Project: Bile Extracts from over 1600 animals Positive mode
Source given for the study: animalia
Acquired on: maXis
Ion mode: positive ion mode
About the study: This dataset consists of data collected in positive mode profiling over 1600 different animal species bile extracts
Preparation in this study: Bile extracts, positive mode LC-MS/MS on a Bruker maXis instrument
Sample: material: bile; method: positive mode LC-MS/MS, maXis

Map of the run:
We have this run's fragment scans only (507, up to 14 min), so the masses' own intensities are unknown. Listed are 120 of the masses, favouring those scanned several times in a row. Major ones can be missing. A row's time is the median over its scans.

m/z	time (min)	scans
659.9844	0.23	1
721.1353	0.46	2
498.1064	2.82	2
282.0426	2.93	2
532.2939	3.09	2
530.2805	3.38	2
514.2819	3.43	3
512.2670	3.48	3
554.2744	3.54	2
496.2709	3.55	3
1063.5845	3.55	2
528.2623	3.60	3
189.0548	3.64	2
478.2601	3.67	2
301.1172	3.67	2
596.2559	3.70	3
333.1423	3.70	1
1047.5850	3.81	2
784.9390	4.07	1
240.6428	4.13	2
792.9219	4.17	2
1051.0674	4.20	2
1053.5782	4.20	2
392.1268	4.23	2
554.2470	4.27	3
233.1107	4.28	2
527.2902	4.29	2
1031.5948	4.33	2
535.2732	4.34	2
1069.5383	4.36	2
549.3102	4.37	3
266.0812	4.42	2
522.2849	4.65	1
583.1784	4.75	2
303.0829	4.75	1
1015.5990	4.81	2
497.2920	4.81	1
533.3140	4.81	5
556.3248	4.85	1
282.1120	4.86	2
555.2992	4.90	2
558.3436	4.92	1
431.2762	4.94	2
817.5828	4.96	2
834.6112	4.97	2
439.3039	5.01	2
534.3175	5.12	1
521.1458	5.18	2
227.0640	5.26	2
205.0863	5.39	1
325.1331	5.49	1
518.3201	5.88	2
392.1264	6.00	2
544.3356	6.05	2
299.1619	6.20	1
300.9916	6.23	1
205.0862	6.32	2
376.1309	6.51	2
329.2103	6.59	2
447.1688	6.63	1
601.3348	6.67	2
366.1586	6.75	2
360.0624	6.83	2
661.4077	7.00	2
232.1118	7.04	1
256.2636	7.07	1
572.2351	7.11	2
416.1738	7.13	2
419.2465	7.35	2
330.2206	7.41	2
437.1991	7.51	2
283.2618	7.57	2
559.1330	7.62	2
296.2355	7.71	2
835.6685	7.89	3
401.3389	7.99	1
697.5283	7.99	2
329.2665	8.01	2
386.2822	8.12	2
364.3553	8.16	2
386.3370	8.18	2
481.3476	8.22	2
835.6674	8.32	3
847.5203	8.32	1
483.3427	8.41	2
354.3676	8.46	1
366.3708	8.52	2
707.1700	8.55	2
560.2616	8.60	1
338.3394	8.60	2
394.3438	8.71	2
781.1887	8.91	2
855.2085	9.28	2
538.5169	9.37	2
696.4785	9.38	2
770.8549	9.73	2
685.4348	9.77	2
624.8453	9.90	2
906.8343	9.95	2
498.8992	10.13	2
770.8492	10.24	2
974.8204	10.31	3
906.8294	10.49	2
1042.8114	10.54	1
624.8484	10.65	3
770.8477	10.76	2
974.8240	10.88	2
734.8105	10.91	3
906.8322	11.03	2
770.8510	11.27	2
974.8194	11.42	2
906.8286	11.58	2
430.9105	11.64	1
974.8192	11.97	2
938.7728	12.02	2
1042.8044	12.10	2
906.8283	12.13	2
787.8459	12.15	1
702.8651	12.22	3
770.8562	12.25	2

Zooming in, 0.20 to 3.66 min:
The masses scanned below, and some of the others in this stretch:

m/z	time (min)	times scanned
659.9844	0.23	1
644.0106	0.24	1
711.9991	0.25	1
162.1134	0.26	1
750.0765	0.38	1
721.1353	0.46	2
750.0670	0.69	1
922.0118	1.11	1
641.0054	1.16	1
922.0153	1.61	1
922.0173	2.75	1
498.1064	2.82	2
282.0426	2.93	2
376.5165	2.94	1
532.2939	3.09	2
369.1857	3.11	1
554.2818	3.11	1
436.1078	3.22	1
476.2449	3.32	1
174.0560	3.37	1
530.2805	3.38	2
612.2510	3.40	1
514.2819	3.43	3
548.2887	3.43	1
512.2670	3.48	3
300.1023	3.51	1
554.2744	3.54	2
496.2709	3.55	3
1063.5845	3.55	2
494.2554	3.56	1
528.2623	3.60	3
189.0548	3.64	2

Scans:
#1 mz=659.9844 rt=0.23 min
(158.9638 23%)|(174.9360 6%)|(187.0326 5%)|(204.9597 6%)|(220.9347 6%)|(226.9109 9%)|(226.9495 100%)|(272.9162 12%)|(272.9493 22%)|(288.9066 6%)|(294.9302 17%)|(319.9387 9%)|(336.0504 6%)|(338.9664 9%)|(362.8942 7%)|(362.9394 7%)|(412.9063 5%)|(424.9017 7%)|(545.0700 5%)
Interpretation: Reads as inorganic or metal-containing ion. This scan alone may not settle the call. (p = 0.78)

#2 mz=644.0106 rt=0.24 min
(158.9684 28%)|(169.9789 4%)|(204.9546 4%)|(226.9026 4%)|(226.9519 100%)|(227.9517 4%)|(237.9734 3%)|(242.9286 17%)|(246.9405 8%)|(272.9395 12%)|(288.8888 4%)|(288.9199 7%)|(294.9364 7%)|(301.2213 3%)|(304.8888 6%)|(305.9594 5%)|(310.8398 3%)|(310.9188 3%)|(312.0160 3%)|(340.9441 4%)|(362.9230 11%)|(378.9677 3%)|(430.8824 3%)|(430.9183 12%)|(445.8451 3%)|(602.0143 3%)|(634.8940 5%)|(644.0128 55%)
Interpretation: Reads as inorganic or metal-containing ion. This scan alone may not settle the call. (p = 0.78)

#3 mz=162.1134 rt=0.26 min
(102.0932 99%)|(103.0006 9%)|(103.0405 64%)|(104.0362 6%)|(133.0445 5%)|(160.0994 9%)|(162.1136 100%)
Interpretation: Composition C7H16NO3+; not identified further. This scan alone may not settle the call.

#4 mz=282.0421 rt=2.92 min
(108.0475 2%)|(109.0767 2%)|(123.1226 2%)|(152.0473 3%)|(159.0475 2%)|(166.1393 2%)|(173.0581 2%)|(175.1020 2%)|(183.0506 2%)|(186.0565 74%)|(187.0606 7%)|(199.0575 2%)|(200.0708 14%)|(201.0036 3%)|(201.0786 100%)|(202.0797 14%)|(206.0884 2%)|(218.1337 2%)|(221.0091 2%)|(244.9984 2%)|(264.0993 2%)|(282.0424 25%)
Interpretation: Reads as metal adduct ion. (p = 0.51)

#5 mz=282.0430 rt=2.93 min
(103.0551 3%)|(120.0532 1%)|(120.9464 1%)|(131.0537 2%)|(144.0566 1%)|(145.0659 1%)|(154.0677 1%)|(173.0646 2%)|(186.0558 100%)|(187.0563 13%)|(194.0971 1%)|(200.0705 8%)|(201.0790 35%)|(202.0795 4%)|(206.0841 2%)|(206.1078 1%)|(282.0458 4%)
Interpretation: Reads as metal adduct ion. (p = 0.51)

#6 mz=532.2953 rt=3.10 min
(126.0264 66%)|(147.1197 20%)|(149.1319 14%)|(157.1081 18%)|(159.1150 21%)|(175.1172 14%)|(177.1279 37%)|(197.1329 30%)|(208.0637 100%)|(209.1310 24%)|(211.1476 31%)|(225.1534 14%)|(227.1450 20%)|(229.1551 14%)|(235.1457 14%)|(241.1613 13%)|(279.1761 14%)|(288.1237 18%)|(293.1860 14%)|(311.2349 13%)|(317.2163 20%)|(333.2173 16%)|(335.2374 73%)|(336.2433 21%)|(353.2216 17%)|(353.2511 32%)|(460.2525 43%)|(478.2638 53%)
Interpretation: Tentative composition C26H46NO8S+. (p = 0.81). Likely class: Steroids and steroid derivatives.
Candidates for C26H45NO8S [M+H]+, with the chance of each:
CC(CCC(=O)NCCS(=O)(=O)O)C1CCC2(O)C3C(O)CC4CC(O)CC(O)C4(C)C3CCC12C (16%)
CC(CCC(=O)NCCS(=O)(=O)O)C1CCC2C3C(O)CC4C(O)C(O)CCC4(C)C3CC(O)C12C (9%)
CC(CCC(=O)NCCS(=O)(=O)O)C1CCC2C3C(O)C(O)C4CC(O)CCC4(C)C3CC(O)C12C (in silico) (3%)
something else (72%)
Annotated peaks:
147.1197 C8H19S+
149.1319 C11H17+
177.1279 C12H17O+
197.1329 C15H17+
208.0637 C7H14NO4S+
209.1310 C16H17+
211.1476 C16H19+
288.1237 C16H18NO4+
317.2163 C17H33O3S+
460.2525 C26H38NO4S+
478.2638 C26H40NO5S+

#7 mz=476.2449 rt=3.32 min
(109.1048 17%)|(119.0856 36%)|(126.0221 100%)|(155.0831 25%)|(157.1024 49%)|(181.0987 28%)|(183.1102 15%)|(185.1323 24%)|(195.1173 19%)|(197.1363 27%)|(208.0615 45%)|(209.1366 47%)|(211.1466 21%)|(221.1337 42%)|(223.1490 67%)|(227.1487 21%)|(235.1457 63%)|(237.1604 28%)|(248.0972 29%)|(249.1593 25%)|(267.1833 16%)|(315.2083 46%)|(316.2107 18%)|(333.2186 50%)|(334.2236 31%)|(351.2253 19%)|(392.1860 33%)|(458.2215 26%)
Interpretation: Tentative composition C26H38NO5S+. (p = 0.77).
Annotated peaks:
119.0856 C9H11+
126.0221 C2H8NO3S+
157.1024 C12H13+
185.1323 C14H17+
195.1173 C15H15+
197.1363 C12H21S+
208.0615 C10H10NO4+
211.1466 C16H19+
221.1337 C17H17+
223.1490 C17H19+
227.1487 C13H23OS+
248.0972 C10H18NO4S+
315.2083 C24H27+
333.2186 C24H29O+
334.2236 C20H32NOS+
392.1860 C21H30NO4S+

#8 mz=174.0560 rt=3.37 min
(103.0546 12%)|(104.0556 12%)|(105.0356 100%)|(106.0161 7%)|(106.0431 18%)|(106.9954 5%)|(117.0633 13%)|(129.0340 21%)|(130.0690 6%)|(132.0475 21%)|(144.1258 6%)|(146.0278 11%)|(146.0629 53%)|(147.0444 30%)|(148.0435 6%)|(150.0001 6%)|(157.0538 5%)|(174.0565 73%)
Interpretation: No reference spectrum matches. No formula scored well. Losses from the precursor: CH3NO to 129.0340. Low-mass fragments fit 103.0546 C8H7+.

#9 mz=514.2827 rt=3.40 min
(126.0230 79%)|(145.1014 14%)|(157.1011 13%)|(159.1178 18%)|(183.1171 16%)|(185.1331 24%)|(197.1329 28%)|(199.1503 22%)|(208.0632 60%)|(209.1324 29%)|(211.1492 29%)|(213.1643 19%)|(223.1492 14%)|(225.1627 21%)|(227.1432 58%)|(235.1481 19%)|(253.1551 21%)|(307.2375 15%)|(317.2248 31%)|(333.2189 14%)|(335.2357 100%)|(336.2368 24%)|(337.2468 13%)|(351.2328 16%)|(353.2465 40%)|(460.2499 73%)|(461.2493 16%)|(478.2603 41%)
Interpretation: [M+H]+ of C26H43NO7S; best candidate, uncertain: 7-oxo-taurodeoxycholate, CC(CCC(=O)NCCS(=O)(=O)O)C1CCC2C3C(=O)CC4CC(O)CCC4(C)C3CC(O)C12C. (p = 0.52). Likely class: Steroids and steroid derivatives.
Candidates for C26H43NO7S [M+H]+, with the chance of each:
7-oxo-taurodeoxycholate, CC(CCC(=O)NCCS(=O)(=O)O)C1CCC2C3C(=O)CC4CC(O)CCC4(C)C3CC(O)C12C (52%)
something else (48%)
Annotated peaks:
126.0230 C2H8NO3S+
145.1014 C11H13+
157.1011 C12H13+
159.1178 C12H15+
183.1171 C14H15+
185.1331 C14H17+
197.1329 C15H17+
208.0632 C7H14NO4S+
209.1324 C16H17+
211.1492 C16H19+
213.1643 C16H21+
223.1492 C17H19+
225.1627 C17H21+
227.1432 C16H19O+
235.1481 C18H19+
317.2248 C24H29+
333.2189 C24H29O+
335.2357 C24H31O+
353.2465 C24H33O2+
460.2499 C26H38NO4S+
478.2603 C26H40NO5S+

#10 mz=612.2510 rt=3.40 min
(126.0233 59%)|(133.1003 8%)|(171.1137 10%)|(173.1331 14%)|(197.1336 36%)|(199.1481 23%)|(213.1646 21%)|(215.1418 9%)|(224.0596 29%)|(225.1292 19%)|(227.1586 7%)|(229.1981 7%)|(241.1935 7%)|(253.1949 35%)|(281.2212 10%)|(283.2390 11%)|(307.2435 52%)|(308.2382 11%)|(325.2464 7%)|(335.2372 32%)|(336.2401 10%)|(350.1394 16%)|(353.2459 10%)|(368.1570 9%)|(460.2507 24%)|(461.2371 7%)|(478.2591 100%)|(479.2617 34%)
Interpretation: Likely formula C26H45NO11S2 ([M+H]+, ion C26H46NO11S2+). (p = 0.83). Likely class: Steroids and steroid derivatives.
Annotated peaks:
126.0233 C2H8NO3S+
133.1003 C10H13+
173.1331 C13H17+
197.1336 C15H17+
199.1481 C15H19+
213.1646 C16H21+
215.1418 C15H19O+
224.0596 C7H14NO5S+
229.1981 C14H29S+
241.1935 C18H25+
253.1949 C19H25+
335.2372 C24H31O+
353.2459 C24H33O2+

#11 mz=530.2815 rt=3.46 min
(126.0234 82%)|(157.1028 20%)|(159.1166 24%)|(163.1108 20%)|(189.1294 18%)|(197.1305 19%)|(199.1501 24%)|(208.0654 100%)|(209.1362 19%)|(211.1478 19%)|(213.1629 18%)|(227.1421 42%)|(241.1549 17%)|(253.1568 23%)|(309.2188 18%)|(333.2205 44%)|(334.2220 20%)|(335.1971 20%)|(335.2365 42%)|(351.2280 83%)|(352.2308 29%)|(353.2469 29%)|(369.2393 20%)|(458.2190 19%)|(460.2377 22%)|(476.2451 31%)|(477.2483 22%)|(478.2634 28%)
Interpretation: Likely formula C26H43NO8S ([M+H]+, ion C26H44NO8S+). (p = 0.91). Likely class: Steroids and steroid derivatives.
Candidates for C26H43NO8S [M+H]+, with the chance of each:
CC(C=CC(=O)NCCS(=O)(=O)O)C1CCC2C3C(O)C(O)C4CC(O)CCC4(C)C3CC(O)C12C (10%)
something else (90%)
Annotated peaks:
126.0234 C2H8NO3S+
157.1028 C12H13+
159.1166 C12H15+
163.1108 C11H15O+
208.0654 C7H14NO4S+
209.1362 C13H21S+
211.1478 C16H19+
213.1629 C16H21+
227.1421 C16H19O+
253.1568 C18H21O+
333.2205 C24H29O+
335.2365 C24H31O+
353.2469 C24H33O2+
369.2393 C24H33O3+
458.2190 C22H36NO7S+
460.2377 C22H38NO7S+
476.2451 C26H38NO5S+
477.2483 C23H41O8S+

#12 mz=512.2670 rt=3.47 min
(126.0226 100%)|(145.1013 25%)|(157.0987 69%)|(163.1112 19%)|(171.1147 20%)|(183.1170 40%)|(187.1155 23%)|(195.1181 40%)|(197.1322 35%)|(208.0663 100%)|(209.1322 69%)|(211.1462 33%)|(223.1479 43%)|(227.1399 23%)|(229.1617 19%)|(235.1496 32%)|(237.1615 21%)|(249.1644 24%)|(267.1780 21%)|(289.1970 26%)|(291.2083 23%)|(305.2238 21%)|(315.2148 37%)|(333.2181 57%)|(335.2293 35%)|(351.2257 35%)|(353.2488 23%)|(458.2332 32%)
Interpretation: Composition C26H42NO7S+; not identified further. (p = 0.99).
Annotated peaks:
126.0226 C2H8NO3S+
145.1013 C11H13+
163.1112 C11H15O+
183.1170 C14H15+
187.1155 C10H19OS+
195.1181 C15H15+
197.1322 C15H17+
209.1322 C16H17+
223.1479 C17H19+
229.1617 C13H25OS+
249.1644 C19H21+
289.1970 C19H29S+
305.2238 C23H29+

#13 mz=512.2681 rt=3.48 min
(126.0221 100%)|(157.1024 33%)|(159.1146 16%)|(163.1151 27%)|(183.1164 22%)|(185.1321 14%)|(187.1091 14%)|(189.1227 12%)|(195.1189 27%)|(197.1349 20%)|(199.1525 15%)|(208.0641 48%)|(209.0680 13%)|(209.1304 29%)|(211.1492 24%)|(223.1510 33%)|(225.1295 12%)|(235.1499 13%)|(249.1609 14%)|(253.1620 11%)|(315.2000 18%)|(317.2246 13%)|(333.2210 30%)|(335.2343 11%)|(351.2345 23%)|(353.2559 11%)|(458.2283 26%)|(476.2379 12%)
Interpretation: Composition C26H42NO7S+; not identified further. (p = 0.99). Likely class: Steroids and steroid derivatives.
Annotated peaks:
126.0221 C2H8NO3S+
157.1024 C12H13+
163.1151 C8H19OS+
183.1164 C14H15+
185.1321 C14H17+
197.1349 C12H21S+
199.1525 C12H23S+
208.0641 C7H14NO4S+
211.1492 C16H19+
223.1510 C14H23S+
253.1620 C15H25OS+
315.2000 C17H31O3S+
317.2246 C24H29+
333.2210 C24H29O+
335.2343 C24H31O+
353.2559 C17H37O7+

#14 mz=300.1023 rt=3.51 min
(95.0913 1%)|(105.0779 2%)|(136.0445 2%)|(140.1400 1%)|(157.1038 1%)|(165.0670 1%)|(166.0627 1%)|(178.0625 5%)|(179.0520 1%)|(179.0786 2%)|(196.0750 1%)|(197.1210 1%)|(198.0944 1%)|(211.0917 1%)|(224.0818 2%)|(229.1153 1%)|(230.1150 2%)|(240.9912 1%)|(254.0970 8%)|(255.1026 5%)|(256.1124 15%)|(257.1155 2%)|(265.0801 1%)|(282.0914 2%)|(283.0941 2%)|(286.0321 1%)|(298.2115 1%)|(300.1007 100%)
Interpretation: Tentative composition C20H14NO2+. (p = 0.50).
Annotated peaks:
196.0750 C13H10NO+
254.0970 C19H12N+
256.1124 C19H14N+
282.0914 C20H12NO+
300.1007 C20H14NO2+ precursor

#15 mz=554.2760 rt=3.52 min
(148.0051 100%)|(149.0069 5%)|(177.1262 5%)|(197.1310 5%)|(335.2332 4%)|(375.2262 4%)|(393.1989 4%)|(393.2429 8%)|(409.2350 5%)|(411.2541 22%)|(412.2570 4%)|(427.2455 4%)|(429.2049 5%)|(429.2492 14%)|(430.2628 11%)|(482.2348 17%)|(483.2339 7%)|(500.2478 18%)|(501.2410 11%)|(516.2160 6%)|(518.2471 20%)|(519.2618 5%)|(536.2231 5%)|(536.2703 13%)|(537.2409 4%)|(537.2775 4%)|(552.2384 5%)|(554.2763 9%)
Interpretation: Likely formula C26H45NO8S ([M+Na]+, ion C26H45NNaO8S+). (p = 0.90). Likely class: Steroids and steroid derivatives.
Candidates for C26H45NO8S [M+Na]+, with the chance of each:
CC(CCC(=O)NCCS(=O)(=O)O)C1CCC2C3C(O)C(O)C4CC(O)CCC4(C)C3CC(O)C12C (in silico) (8%)
CC(CCC(=O)NCCS(=O)(=O)O)C1CCC2C3C(O)CC4C(O)C(O)CCC4(C)C3CC(O)C12C (4%)
something else (88%)
Annotated peaks:
536.2703 C26H43NNaO7S+
554.2763 C26H45NNaO8S+ precursor

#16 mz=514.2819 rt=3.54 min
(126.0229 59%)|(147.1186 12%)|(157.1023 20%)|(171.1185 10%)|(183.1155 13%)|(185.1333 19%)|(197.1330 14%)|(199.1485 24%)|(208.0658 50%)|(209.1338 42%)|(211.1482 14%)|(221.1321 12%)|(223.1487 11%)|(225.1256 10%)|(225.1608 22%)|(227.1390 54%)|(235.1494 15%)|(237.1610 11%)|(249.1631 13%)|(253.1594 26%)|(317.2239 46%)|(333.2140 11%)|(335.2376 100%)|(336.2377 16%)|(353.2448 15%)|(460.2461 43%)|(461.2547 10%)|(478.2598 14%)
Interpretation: Composition C26H44NO7S+; not identified further. (p = 1.00). Likely class: Steroids and steroid derivatives.
Annotated peaks:
126.0229 C2H8NO3S+
147.1186 C11H15+
157.1023 C12H13+
171.1185 C13H15+
183.1155 C14H15+
185.1333 C14H17+
197.1330 C15H17+
199.1485 C15H19+
208.0658 C7H14NO4S+
209.1338 C16H17+
211.1482 C16H19+
221.1321 C17H17+
223.1487 C17H19+
225.1256 C16H17O+
235.1494 C18H19+
249.1631 C19H21+
253.1594 C18H21O+
317.2239 C24H29+
353.2448 C24H33O2+
461.2547 C23H41O7S+
478.2598 C26H40NO5S+

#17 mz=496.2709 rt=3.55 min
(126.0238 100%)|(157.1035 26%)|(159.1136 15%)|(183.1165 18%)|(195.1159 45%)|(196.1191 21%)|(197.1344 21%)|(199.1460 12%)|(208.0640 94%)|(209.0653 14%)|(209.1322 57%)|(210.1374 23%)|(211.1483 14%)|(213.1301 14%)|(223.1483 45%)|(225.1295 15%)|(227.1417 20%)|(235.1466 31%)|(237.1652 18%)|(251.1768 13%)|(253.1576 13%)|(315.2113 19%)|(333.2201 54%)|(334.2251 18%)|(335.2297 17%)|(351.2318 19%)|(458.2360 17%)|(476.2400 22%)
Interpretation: Composition C26H42NO6S+; not identified further. (p = 0.94). Likely class: Steroids and steroid derivatives.
Annotated peaks:
157.1035 C9H17S+
183.1165 C14H15+
195.1159 C15H15+
208.0640 C7H14NO4S+
209.1322 C16H17+
211.1483 C16H19+
213.1301 C12H21OS+
223.1483 C17H19+
227.1417 C16H19O+
235.1466 C18H19+
253.1576 C18H21O+
333.2201 C24H29O+
351.2318 C24H31O2+

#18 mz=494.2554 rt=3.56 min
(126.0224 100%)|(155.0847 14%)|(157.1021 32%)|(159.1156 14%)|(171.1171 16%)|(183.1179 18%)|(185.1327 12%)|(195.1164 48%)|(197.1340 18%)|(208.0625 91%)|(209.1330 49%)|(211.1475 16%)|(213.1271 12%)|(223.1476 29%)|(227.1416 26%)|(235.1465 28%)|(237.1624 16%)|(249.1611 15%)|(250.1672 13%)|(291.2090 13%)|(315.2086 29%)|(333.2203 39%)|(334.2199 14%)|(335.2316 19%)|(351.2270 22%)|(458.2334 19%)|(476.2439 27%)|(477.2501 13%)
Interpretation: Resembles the [M+H-H2O]+ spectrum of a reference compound (CC(CCC(=O)NCCS(=O)(=O)O)C1C(O)CC2C3C(O)CC4CC(O)CCC4(C)C3CCC21C, m/z 498.2884); the precursor differs by -H4. That gives C26H40NO6S+. The link is tentative.
Annotated peaks:
126.0224 C2H8NO3S+
155.0847 C12H11+
157.1021 C12H13+
159.1156 C12H15+
171.1171 C13H15+
183.1179 C14H15+
185.1327 C14H17+
195.1164 C15H15+
197.1340 C15H17+
209.1330 C16H17+
211.1475 C16H19+
223.1476 C17H19+
227.1416 C16H19O+
235.1465 C18H19+
237.1624 C18H21+
250.1672 C11H24NO5+
291.2090 C22H27+
315.2086 C24H27+
333.2203 C24H29O+
458.2334 C26H36NO4S+

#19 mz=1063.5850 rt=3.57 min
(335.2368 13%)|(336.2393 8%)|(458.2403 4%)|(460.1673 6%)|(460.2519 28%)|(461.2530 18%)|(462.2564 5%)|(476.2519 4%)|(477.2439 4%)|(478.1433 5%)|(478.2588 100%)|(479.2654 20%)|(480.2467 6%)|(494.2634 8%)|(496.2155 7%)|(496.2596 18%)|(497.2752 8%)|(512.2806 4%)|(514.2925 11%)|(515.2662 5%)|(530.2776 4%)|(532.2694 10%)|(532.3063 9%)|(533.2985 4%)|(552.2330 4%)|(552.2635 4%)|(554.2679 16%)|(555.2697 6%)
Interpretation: Likely formula C26H45NO8S ([2M+H]+, ion C52H91N2O16S2+). (p = 0.88) Likely class: Steroids and steroid derivatives. This ion alone may not settle the call.

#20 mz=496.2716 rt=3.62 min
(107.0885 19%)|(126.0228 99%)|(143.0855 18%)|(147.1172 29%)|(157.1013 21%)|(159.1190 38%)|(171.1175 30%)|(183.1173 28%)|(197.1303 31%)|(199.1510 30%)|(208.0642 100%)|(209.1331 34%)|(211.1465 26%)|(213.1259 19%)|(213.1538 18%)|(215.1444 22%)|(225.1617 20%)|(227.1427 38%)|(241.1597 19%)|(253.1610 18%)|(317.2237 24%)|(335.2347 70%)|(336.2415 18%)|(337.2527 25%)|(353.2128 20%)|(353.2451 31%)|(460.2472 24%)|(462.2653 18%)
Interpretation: Elutes with scan 19, and together they fit one molecule, C26H45NO8S, as [2M+H]+ there and [M+H-2H2O]+ here. That would make the ion C26H42NO6S+.
Annotated peaks:
126.0228 C2H8NO3S+
143.0855 C11H11+
147.1172 C11H15+
157.1013 C12H13+
159.1190 C9H19S+
171.1175 C13H15+
183.1173 C14H15+
199.1510 C12H23S+
208.0642 C7H14NO4S+
209.1331 C16H17+
211.1465 C16H19+
213.1259 C15H17O+
215.1444 C15H19O+
227.1427 C16H19O+
241.1597 C17H21O+
317.2237 C24H29+
335.2347 C24H31O+
336.2415 C16H34NO6+
337.2527 C24H33O+
353.2451 C24H33O2+

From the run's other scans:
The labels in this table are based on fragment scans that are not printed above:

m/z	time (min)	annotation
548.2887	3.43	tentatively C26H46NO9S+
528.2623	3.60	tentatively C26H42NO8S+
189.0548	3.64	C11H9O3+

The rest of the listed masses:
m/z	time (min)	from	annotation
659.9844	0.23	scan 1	probably an inorganic or metal-containing ion
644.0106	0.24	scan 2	probably an inorganic or metal-containing ion
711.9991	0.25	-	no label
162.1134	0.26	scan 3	probably C7H16NO3+
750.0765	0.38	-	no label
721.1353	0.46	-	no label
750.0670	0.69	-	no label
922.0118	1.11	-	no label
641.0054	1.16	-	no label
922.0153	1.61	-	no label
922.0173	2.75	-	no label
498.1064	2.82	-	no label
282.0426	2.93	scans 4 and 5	probably a metal adduct ion
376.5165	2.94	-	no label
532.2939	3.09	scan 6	tentatively C26H46NO8S+
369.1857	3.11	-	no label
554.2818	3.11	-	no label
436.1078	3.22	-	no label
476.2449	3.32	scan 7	tentatively C26H38NO5S+
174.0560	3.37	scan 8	no label
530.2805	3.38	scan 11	probably C26H43NO8S [M+H]+
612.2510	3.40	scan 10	probably C26H45NO11S2 [M+H]+
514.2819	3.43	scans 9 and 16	tentatively 7-oxo-taurodeoxycholate, C26H43NO7S [M+H]+
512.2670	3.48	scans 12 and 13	C26H42NO7S+
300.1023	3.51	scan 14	tentatively C20H14NO2+
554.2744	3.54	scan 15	probably C26H45NO8S [M+Na]+
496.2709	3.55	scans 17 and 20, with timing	probably [M+H-2H2O]+ of the molecule that gives 1063.5845 (C26H45NO8S)
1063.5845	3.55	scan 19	probably C26H45NO8S [2M+H]+
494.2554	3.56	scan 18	C26H40NO6S+

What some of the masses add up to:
- At 3.55 min, 2 masses probably come from one molecule, C26H45NO8S: 1063.5845 [2M+H]+ and 496.2709 [M+H-2H2O]+.